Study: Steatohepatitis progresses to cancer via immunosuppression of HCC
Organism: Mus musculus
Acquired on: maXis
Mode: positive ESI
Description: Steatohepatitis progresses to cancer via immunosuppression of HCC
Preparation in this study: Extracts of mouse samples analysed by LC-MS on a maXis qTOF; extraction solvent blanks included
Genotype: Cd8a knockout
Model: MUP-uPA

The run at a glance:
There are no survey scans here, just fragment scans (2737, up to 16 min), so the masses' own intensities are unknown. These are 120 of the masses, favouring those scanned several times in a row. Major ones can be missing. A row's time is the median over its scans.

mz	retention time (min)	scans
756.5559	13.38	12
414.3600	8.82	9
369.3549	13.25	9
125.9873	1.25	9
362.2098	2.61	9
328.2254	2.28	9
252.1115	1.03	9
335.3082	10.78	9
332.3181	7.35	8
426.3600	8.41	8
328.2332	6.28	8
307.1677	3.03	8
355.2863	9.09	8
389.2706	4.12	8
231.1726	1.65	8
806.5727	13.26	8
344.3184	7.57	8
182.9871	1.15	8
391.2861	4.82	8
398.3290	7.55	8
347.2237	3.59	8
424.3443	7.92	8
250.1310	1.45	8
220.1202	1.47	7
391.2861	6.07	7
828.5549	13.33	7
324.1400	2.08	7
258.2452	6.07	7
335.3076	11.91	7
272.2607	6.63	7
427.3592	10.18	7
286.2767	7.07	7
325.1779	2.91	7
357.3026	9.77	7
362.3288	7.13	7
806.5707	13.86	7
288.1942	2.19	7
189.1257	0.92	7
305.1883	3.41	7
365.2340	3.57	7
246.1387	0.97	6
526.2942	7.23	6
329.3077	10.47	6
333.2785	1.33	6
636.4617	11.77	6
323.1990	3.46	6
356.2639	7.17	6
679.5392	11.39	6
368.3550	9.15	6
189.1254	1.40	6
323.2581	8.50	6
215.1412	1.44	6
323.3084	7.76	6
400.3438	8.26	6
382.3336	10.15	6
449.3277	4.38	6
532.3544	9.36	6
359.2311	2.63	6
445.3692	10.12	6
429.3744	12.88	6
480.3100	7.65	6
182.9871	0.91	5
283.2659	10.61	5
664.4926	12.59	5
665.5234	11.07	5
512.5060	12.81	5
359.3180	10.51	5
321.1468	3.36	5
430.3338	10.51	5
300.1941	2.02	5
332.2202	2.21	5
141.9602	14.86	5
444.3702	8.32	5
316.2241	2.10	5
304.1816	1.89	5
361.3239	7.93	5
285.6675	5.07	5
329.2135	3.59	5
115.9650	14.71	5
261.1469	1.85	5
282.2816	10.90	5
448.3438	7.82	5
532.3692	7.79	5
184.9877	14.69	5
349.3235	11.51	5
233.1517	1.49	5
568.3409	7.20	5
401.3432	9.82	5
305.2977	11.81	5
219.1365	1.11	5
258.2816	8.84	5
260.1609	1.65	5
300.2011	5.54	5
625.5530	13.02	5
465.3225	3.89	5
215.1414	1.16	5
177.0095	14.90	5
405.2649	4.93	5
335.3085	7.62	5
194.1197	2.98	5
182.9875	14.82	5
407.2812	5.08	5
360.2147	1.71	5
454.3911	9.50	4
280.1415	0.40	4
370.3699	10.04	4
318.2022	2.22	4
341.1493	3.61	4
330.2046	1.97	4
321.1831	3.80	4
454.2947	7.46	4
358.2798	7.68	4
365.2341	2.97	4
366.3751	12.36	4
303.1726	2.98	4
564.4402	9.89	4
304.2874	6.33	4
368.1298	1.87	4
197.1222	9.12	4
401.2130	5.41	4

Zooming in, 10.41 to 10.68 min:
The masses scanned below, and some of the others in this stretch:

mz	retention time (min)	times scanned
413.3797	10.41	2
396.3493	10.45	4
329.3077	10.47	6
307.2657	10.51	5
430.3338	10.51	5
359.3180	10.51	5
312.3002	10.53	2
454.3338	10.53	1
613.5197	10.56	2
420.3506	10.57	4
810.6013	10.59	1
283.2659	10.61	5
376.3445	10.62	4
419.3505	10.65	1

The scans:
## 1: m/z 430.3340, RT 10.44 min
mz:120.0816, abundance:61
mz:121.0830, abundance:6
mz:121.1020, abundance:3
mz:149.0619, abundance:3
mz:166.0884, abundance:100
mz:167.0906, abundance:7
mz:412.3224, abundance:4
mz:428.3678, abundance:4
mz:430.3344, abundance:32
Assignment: C27H44NO3+; most likely C27H43NO3 as [M+H]+. No structure assigned. Estimated probability 0.98. Likely class: Carboxylic acids and derivatives.
Peak assignments: 430.3344 C27H44NO3+ precursor; 166.0884 C9H12NO2+; 120.0816 C8H10N+

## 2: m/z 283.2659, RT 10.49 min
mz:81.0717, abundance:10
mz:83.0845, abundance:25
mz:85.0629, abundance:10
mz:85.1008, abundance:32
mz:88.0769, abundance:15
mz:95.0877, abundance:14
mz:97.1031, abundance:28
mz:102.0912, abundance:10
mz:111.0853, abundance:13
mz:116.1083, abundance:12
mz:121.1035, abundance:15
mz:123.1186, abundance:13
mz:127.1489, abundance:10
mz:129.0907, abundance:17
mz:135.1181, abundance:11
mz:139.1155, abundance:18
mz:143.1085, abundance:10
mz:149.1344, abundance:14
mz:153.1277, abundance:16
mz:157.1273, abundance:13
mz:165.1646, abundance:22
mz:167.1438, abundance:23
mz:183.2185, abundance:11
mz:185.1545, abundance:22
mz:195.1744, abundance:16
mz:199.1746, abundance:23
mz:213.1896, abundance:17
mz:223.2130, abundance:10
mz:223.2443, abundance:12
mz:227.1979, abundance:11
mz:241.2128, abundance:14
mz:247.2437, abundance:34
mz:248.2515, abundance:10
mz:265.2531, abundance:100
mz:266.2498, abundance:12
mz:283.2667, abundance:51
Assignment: C18H35O2+; most likely C18H34O2 as [M+H]+. No structure assigned. Estimated probability 0.93.
Peak assignments: 283.2667 C18H35O2+ precursor; 265.2531 C18H33O+ (loss of H2O); 247.2437 C18H31+ (loss of 2 H2O); 223.2443 C16H31+ (loss of C2H4O2); 195.1744 C13H23O+ (loss of C5H12O); 185.1545 C11H21O2+ (loss of C7H14); 167.1438 C11H19O+ (loss of C7H16O); 165.1646 C12H21+ (loss of C6H14O2); 153.1277 C10H17O+ (loss of C8H18O); 149.1344 C11H17+; 143.1085 C8H15O2+ (loss of C10H20); 135.1181 C10H15+; 129.0907 C7H13O2+ (loss of C11H22); 127.1489 C9H19+ (loss of C9H16O2); 123.1186 C9H15+ (loss of C9H20O2); 121.1035 C9H13+; 97.1031 C7H13+ (loss of C11H22O2); 95.0877 C7H11+ (loss of C11H24O2); 85.1008 C6H13+ (loss of C12H22O2); 83.0845 C6H11+; 81.0717 C6H9+

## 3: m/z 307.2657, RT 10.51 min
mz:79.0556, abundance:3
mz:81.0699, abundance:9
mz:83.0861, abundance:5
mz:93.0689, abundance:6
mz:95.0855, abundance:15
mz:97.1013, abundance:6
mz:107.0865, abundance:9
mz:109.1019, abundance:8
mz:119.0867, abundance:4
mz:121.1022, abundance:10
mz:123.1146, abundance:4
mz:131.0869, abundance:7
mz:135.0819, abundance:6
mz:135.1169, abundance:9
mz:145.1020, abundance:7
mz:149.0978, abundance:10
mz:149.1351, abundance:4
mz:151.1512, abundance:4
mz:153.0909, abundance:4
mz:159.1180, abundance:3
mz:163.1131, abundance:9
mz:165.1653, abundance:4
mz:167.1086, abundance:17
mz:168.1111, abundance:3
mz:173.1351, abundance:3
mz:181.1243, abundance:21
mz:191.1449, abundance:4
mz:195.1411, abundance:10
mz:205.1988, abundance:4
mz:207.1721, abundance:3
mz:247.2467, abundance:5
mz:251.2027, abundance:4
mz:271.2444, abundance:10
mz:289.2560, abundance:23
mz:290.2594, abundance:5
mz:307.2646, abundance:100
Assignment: [M+H]+ of FA 20:3, C20H34O2; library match, given at the level the spectrum supports. (fatty acid).
Peak assignments: 307.2646 C20H35O2+ precursor; 289.2560 C20H33O+ (loss of H2O); 271.2444 C20H31+ (loss of 2 H2O); 247.2467 C18H31+ (loss of C2H4O2); 195.1411 C12H19O2+ (loss of C8H16); 191.1449 C13H19O+ (loss of C7H16O); 181.1243 C11H17O2+ (loss of C9H18); 167.1086 C10H15O2+ (loss of C10H20); 163.1131 C11H15O+ (loss of C9H20O); 159.1180 C12H15+; 153.0909 C9H13O2+ (loss of C11H22); 149.1351 C11H17+ (loss of C9H18O2); 149.0978 C10H13O+ (loss of C10H22O); 145.1020 C11H13+; 135.1169 C10H15+ (loss of C10H20O2); 135.0819 C9H11O+ (loss of C11H24O); 131.0869 C10H11+; 121.1022 C9H13+ (loss of C11H22O2); 119.0867 C9H11+ (loss of C11H24O2); 109.1019 C8H13+ (loss of C12H22O2); 107.0865 C8H11+; 97.1013 C7H13+; 95.0855 C7H11+; 93.0689 C7H9+; 83.0861 C6H11+; 81.0699 C6H9+

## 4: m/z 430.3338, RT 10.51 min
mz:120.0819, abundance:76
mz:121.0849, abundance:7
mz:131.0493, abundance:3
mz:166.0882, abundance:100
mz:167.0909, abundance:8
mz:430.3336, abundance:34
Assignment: C27H44NO3+; most likely C27H43NO3 as [M+H]+. No structure assigned. Estimated probability 0.98. Likely class: Carboxylic acids and derivatives.
Peak assignments: 430.3336 C27H44NO3+ precursor; 166.0882 C9H12NO2+; 120.0819 C8H10N+

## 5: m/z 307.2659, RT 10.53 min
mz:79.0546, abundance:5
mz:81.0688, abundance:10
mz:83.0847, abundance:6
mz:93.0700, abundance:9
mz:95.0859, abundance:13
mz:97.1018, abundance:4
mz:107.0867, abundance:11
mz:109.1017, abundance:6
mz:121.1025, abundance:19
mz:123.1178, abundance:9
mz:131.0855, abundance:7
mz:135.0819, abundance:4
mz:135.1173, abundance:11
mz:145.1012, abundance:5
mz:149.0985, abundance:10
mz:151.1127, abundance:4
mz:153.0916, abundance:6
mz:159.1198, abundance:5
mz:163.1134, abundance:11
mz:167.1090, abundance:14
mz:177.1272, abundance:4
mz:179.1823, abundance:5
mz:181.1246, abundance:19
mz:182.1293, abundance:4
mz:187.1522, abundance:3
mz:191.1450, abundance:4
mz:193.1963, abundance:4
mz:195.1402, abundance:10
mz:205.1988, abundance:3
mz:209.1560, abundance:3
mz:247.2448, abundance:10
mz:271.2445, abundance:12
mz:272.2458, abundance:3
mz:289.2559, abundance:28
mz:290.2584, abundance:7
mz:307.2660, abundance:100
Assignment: Composition C20H35O2+; not identified further. Estimated probability 1.00.
Peak assignments: 307.2660 C20H35O2+ precursor; 289.2559 C20H33O+ (loss of H2O); 271.2445 C20H31+ (loss of 2 H2O); 247.2448 C18H31+ (loss of C2H4O2); 209.1560 C13H21O2+ (loss of C7H14); 205.1988 C15H25+ (loss of C5H10O2); 195.1402 C12H19O2+ (loss of C8H16); 193.1963 C14H25+ (loss of C6H10O2); 191.1450 C13H19O+ (loss of C7H16O); 181.1246 C11H17O2+ (loss of C9H18); 179.1823 C13H23+ (loss of C7H12O2); 177.1272 C12H17O+ (loss of C8H18O); 167.1090 C10H15O2+ (loss of C10H20); 163.1134 C11H15O+ (loss of C9H20O); 159.1198 C12H15+; 153.0916 C9H13O2+ (loss of C11H22); 151.1127 C10H15O+ (loss of C10H20O); 149.0985 C10H13O+ (loss of C10H22O); 145.1012 C11H13+; 135.1173 C10H15+ (loss of C10H20O2); 135.0819 C9H11O+ (loss of C11H24O); 131.0855 C10H11+; 123.1178 C9H15+ (loss of C11H20O2); 121.1025 C9H13+ (loss of C11H22O2); 109.1017 C8H13+ (loss of C12H22O2); 107.0867 C8H11+; 97.1018 C7H13+; 95.0859 C7H11+; 93.0700 C7H9+; 83.0847 C6H11+; 81.0688 C6H9+; 79.0546 C6H7+

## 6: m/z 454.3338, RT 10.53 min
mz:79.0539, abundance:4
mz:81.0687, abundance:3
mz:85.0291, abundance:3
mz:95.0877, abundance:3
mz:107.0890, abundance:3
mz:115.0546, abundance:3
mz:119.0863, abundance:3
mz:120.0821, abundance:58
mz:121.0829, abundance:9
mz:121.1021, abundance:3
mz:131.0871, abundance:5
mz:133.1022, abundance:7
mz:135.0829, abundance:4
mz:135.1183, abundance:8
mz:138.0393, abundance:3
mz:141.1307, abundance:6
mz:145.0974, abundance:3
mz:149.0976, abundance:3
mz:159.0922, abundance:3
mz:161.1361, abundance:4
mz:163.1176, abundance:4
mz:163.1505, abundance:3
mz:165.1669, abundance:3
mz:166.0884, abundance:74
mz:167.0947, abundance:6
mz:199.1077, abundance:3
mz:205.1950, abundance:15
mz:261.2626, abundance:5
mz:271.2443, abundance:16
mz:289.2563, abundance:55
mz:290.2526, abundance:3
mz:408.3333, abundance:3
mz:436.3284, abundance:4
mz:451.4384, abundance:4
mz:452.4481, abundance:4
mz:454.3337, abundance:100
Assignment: A weak lead: FA 20:3 amide of phenylalanine, C29H43NO3, [M+H]+. Estimated probability 0.69.
Peak assignments: 454.3337 C29H44NO3+ precursor; 436.3284 C29H42NO2+ (loss of H2O); 289.2563 C20H33O+ (loss of C9H11NO2); 271.2443 C20H31+ (loss of C9H13NO3); 261.2626 C19H33+ (loss of C10H11NO3); 205.1950 C15H25+; 166.0884 C9H12NO2+; 165.1669 C12H21+; 163.1505 C12H19+; 149.0976 C10H13O+; 135.1183 C10H15+; 135.0829 C9H11O+; 133.1022 C10H13+; 131.0871 C10H11+; 120.0821 C8H10N+; 85.0291 C4H5O2+; 81.0687 C6H9+; 79.0539 C6H7+

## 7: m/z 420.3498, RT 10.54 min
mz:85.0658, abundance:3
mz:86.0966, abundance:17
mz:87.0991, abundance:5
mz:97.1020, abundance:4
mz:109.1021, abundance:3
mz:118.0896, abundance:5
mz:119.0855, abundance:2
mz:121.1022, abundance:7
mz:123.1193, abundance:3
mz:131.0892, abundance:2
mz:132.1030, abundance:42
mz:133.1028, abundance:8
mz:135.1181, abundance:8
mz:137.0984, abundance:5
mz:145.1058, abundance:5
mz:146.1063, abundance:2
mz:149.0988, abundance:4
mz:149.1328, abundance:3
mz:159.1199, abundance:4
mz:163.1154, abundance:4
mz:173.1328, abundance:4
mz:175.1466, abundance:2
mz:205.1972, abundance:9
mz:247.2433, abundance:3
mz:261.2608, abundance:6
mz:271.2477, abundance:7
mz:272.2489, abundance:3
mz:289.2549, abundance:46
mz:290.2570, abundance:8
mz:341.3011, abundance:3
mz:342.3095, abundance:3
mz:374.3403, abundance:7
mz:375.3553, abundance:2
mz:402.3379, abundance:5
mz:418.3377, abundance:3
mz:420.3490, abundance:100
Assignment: C26H46NO3+; most likely C26H45NO3 as [M+H]+. No structure assigned. Estimated probability 0.97. Likely class: Carboxylic acids and derivatives.
Peak assignments: 420.3490 C26H46NO3+ precursor; 402.3379 C26H44NO2+ (loss of H2O); 374.3403 C25H44NO+ (loss of CH2O2); 289.2549 C20H33O+ (loss of C6H13NO2); 261.2608 C19H33+ (loss of C7H13NO3); 247.2433 C18H31+ (loss of C8H15NO3); 205.1972 C15H25+; 173.1328 C13H17+; 159.1199 C12H15+; 149.1328 C11H17+; 149.0988 C10H13O+; 137.0984 C9H13O+; 135.1181 C10H15+; 133.1028 C10H13+; 132.1030 C6H14NO2+; 123.1193 C9H15+; 121.1022 C9H13+; 119.0855 C9H11+; 109.1021 C8H13+; 97.1020 C7H13+; 86.0966 C5H12N+; 85.0658 C5H9O+

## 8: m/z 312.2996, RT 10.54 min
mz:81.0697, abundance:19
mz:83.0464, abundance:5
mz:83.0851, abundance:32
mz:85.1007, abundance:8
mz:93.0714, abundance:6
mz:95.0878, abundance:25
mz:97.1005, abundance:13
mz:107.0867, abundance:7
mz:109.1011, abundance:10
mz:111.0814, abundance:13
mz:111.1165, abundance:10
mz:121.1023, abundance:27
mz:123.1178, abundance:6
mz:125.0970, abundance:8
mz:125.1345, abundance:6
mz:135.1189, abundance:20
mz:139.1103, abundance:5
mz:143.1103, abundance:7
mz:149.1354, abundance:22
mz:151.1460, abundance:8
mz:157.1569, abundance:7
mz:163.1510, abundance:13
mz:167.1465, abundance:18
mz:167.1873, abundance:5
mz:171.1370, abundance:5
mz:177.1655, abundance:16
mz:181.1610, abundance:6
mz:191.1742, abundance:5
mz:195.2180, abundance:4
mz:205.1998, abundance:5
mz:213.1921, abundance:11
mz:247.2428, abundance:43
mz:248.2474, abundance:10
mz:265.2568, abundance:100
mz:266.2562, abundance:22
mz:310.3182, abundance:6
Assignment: Neutral losses: C2H6O to 266.2562. Small ions: 125.1345 C9H17+, 111.1165 C8H15+, 97.1005 C7H13+, 95.0878 C7H11+, 93.0714 C7H9+, 85.1007 C6H13+, 83.0851 C6H11+.

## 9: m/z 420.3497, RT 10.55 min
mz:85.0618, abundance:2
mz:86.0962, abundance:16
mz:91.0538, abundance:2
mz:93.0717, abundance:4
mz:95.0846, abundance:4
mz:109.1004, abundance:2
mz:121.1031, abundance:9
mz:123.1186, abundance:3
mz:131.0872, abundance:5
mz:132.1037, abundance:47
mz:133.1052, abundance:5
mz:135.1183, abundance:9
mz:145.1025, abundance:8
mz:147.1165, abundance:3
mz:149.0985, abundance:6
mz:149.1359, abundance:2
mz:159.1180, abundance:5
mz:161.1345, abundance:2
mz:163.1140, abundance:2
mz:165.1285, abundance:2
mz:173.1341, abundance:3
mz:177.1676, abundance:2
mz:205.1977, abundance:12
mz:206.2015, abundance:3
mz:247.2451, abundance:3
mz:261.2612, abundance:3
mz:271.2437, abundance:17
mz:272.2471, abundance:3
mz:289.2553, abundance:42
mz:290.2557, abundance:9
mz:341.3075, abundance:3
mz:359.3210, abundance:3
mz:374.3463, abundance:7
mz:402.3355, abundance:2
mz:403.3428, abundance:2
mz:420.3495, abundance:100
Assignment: C26H46NO3+; most likely C26H45NO3 as [M+H]+. No structure assigned. Estimated probability 0.98. Likely class: Carboxylic acids and derivatives.
Peak assignments: 420.3495 C26H46NO3+ precursor; 402.3355 C26H44NO2+ (loss of H2O); 374.3463 C25H44NO+ (loss of CH2O2); 341.3075 C21H41O3+ (loss of C5H5N); 289.2553 C20H33O+ (loss of C6H13NO2); 271.2437 C20H31+ (loss of C6H15NO3); 261.2612 C19H33+ (loss of C7H13NO3); 247.2451 C18H31+ (loss of C8H15NO3); 205.1977 C15H25+; 173.1341 C13H17+; 165.1285 C11H17O+; 163.1140 C11H15O+; 161.1345 C12H17+; 159.1180 C12H15+; 149.0985 C10H13O+; 147.1165 C11H15+; 145.1025 C11H13+; 135.1183 C10H15+; 132.1037 C6H14NO2+; 131.0872 C10H11+; 123.1186 C9H15+; 121.1031 C9H13+; 95.0846 C7H11+; 93.0717 C7H9+; 86.0962 C5H12N+

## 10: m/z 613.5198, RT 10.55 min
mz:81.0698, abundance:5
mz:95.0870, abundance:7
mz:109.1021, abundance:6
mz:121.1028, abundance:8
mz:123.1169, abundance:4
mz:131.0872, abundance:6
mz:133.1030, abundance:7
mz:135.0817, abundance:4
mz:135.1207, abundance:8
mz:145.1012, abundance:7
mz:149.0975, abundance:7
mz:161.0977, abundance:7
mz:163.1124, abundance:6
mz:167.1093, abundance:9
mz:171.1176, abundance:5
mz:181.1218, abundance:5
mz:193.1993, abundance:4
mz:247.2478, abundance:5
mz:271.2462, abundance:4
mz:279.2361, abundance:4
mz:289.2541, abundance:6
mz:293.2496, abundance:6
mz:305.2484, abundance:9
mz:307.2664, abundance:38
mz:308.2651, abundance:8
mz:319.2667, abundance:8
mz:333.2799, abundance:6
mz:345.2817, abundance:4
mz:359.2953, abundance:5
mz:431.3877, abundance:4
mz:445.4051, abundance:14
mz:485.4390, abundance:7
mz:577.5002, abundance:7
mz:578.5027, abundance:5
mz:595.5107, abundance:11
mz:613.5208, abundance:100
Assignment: Comes out with scan 3, and the two masses fit one molecule, C20H34O2, as [M+H]+ there and [2M+H]+ here. That would make the ion C40H69O4+.
Peak assignments: 613.5208 C40H69O4+ precursor; 595.5107 C40H67O3+ (loss of H2O); 577.5002 C40H65O2+ (loss of 2 H2O); 485.4390 C33H57O2+ (loss of C7H12O2); 445.4051 C30H53O2+ (loss of C10H16O2); 431.3877 C29H51O2+ (loss of C11H18O2); 359.2953 C24H39O2+; 345.2817 C23H37O2+; 333.2799 C22H37O2+; 319.2667 C21H35O2+; 307.2664 C20H35O2+; 305.2484 C20H33O2+; 293.2496 C19H33O2+; 289.2541 C20H33O+; 279.2361 C18H31O2+; 271.2462 C20H31+; 181.1218 C11H17O2+; 171.1176 C13H15+; 167.1093 C10H15O2+; 163.1124 C11H15O+; 161.0977 C11H13O+; 149.0975 C10H13O+; 145.1012 C11H13+; 135.0817 C9H11O+; 133.1030 C10H13+; 131.0872 C10H11+; 123.1169 C9H15+; 121.1028 C9H13+; 109.1021 C8H13+; 95.0870 C7H11+; 81.0698 C6H9+

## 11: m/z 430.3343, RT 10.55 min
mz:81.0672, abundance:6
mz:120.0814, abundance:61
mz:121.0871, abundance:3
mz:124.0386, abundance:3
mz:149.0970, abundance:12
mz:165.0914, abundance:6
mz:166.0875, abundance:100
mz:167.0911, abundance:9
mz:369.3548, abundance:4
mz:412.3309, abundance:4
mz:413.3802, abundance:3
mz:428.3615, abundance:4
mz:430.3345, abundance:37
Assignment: C27H44NO3+; most likely C27H43NO3 as [M+H]+. No structure assigned. Estimated probability 0.95. Likely class: Carboxylic acids and derivatives.
Peak assignments: 430.3345 C27H44NO3+ precursor; 166.0875 C9H12NO2+; 165.0914 C10H13O2+; 149.0970 C10H13O+; 120.0814 C8H10N+

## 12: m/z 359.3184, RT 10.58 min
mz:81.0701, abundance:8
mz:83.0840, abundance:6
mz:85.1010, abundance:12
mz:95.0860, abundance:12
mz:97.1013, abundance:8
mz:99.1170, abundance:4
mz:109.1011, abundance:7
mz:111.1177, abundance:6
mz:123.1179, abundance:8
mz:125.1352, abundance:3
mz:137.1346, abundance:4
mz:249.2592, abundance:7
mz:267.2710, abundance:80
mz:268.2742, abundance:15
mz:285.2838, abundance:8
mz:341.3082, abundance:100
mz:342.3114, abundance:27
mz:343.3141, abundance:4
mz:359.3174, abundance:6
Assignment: Level 3: C21H42O4 | [M+H]+ | MG 18:0 or isomer. Belongs to monoacylglycerol.
Peak assignments: 359.3174 C21H43O4+ precursor; 341.3082 C21H41O3+ (loss of H2O); 285.2838 C18H37O2+ (loss of C3H6O2); 267.2710 C18H35O+ (loss of C3H8O3); 249.2592 C18H33+; 137.1346 C10H17+; 125.1352 C9H17+; 123.1179 C9H15+; 111.1177 C8H15+; 109.1011 C8H13+; 99.1170 C7H15+; 97.1013 C7H13+; 95.0860 C7H11+; 85.1010 C6H13+; 81.0701 C6H9+

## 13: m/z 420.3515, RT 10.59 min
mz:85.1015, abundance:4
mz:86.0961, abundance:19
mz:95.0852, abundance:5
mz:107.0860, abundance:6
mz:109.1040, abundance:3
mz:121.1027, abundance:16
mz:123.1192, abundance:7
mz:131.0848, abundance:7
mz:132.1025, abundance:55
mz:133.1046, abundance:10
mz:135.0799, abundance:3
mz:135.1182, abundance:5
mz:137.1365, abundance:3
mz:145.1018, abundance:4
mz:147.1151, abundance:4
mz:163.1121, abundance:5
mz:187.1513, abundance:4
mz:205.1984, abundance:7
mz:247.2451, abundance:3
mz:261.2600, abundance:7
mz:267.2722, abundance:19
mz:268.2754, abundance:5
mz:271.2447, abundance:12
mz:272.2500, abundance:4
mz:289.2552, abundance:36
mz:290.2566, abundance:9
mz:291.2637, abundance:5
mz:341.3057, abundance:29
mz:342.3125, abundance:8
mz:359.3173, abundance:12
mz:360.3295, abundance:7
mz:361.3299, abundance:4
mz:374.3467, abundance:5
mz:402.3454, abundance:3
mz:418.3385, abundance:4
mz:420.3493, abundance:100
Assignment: C26H46NO3+; most likely C26H45NO3 as [M+H]+. No structure assigned. Estimated probability 0.96. Likely class: Carboxylic acids and derivatives.
Peak assignments: 420.3493 C26H46NO3+ precursor; 374.3467 C25H44NO+ (loss of CH2O2); 360.3295 C24H42NO+ (loss of C2H4O2); 341.3057 C21H41O3+ (loss of C5H5N); 289.2552 C20H33O+ (loss of C6H13NO2); 271.2447 C20H31+ (loss of C6H15NO3); 267.2722 C18H35O+ (loss of C8H11NO2); 261.2600 C19H33+ (loss of C7H13NO3); 247.2451 C18H31+ (loss of C8H15NO3); 205.1984 C15H25+; 187.1513 C14H19+; 163.1121 C11H15O+; 145.1018 C11H13+; 135.1182 C10H15+; 135.0799 C9H11O+; 132.1025 C6H14NO2+; 131.0848 C10H11+; 123.1192 C9H15+; 121.1027 C9H13+; 107.0860 C8H11+; 95.0852 C7H11+; 86.0961 C5H12N+; 85.1015 C6H13+

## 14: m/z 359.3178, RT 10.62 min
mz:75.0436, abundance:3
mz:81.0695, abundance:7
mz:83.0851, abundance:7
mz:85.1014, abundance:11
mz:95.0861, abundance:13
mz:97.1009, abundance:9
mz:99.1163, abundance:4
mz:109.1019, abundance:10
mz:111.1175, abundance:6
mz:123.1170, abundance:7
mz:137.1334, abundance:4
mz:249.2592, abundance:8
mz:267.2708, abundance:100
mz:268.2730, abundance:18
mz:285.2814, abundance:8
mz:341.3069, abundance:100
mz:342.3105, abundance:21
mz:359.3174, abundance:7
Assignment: [M+H]+ of C21H42O4. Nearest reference: MG 18:0; the fit is partial. Belongs to monoacylglycerol.
Peak assignments: 359.3174 C21H43O4+ precursor; 341.3069 C21H41O3+ (loss of H2O); 285.2814 C18H37O2+ (loss of C3H6O2); 267.2708 C18H35O+ (loss of C3H8O3); 249.2592 C18H33+; 137.1334 C10H17+; 123.1170 C9H15+; 111.1175 C8H15+; 109.1019 C8H13+; 99.1163 C7H15+; 97.1009 C7H13+; 95.0861 C7H11+; 85.1014 C6H13+; 83.0851 C6H11+; 81.0695 C6H9+; 75.0436 C3H7O2+

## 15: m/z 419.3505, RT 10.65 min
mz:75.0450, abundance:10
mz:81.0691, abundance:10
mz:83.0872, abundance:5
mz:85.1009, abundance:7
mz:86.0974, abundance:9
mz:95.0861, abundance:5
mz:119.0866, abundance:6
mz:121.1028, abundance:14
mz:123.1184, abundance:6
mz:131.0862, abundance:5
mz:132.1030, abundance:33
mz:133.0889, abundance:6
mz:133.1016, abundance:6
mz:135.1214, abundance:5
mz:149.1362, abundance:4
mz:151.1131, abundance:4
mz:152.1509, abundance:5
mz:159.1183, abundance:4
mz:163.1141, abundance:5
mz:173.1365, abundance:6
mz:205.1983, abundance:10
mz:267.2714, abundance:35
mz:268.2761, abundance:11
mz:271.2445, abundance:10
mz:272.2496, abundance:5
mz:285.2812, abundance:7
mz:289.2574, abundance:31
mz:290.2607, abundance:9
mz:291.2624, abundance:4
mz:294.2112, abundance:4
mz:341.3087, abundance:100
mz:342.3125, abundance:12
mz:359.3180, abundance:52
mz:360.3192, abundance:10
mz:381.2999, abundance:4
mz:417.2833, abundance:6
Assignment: Small ions: 123.1184 C9H15+, 121.1028 C9H13+, 86.0974 C5H12N+, 85.1009 C6H13+, 83.0872 C6H11+, 75.0450 C3H7O2+.

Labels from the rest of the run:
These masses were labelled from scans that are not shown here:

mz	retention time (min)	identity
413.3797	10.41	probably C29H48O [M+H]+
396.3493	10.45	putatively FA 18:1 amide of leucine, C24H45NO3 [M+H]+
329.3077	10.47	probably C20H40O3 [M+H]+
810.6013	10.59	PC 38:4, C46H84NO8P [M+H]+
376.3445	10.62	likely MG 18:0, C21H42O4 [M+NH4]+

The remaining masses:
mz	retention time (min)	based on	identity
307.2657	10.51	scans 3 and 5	putatively FA 20:3, C20H34O2 [M+H]+
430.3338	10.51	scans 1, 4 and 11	probably C27H43NO3 [M+H]+
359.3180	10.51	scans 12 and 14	tentatively MG 18:0 or an isomer, C21H42O4 [M+H]+
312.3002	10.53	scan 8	not assigned
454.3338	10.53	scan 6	tentatively FA 20:3 amide of phenylalanine, C29H43NO3 [M+H]+
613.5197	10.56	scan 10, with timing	probably [2M+H]+ of the molecule that gives 307.2657 (putatively FA 20:3)
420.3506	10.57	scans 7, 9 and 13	probably C26H45NO3 [M+H]+
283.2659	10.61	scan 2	probably C18H34O2 [M+H]+
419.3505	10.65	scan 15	not assigned

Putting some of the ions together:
- At 10.51 min, 2 masses probably come from one molecule, putatively FA 20:3 (C20H34O2): 307.2657 [M+H]+ and 613.5197 [2M+H]+.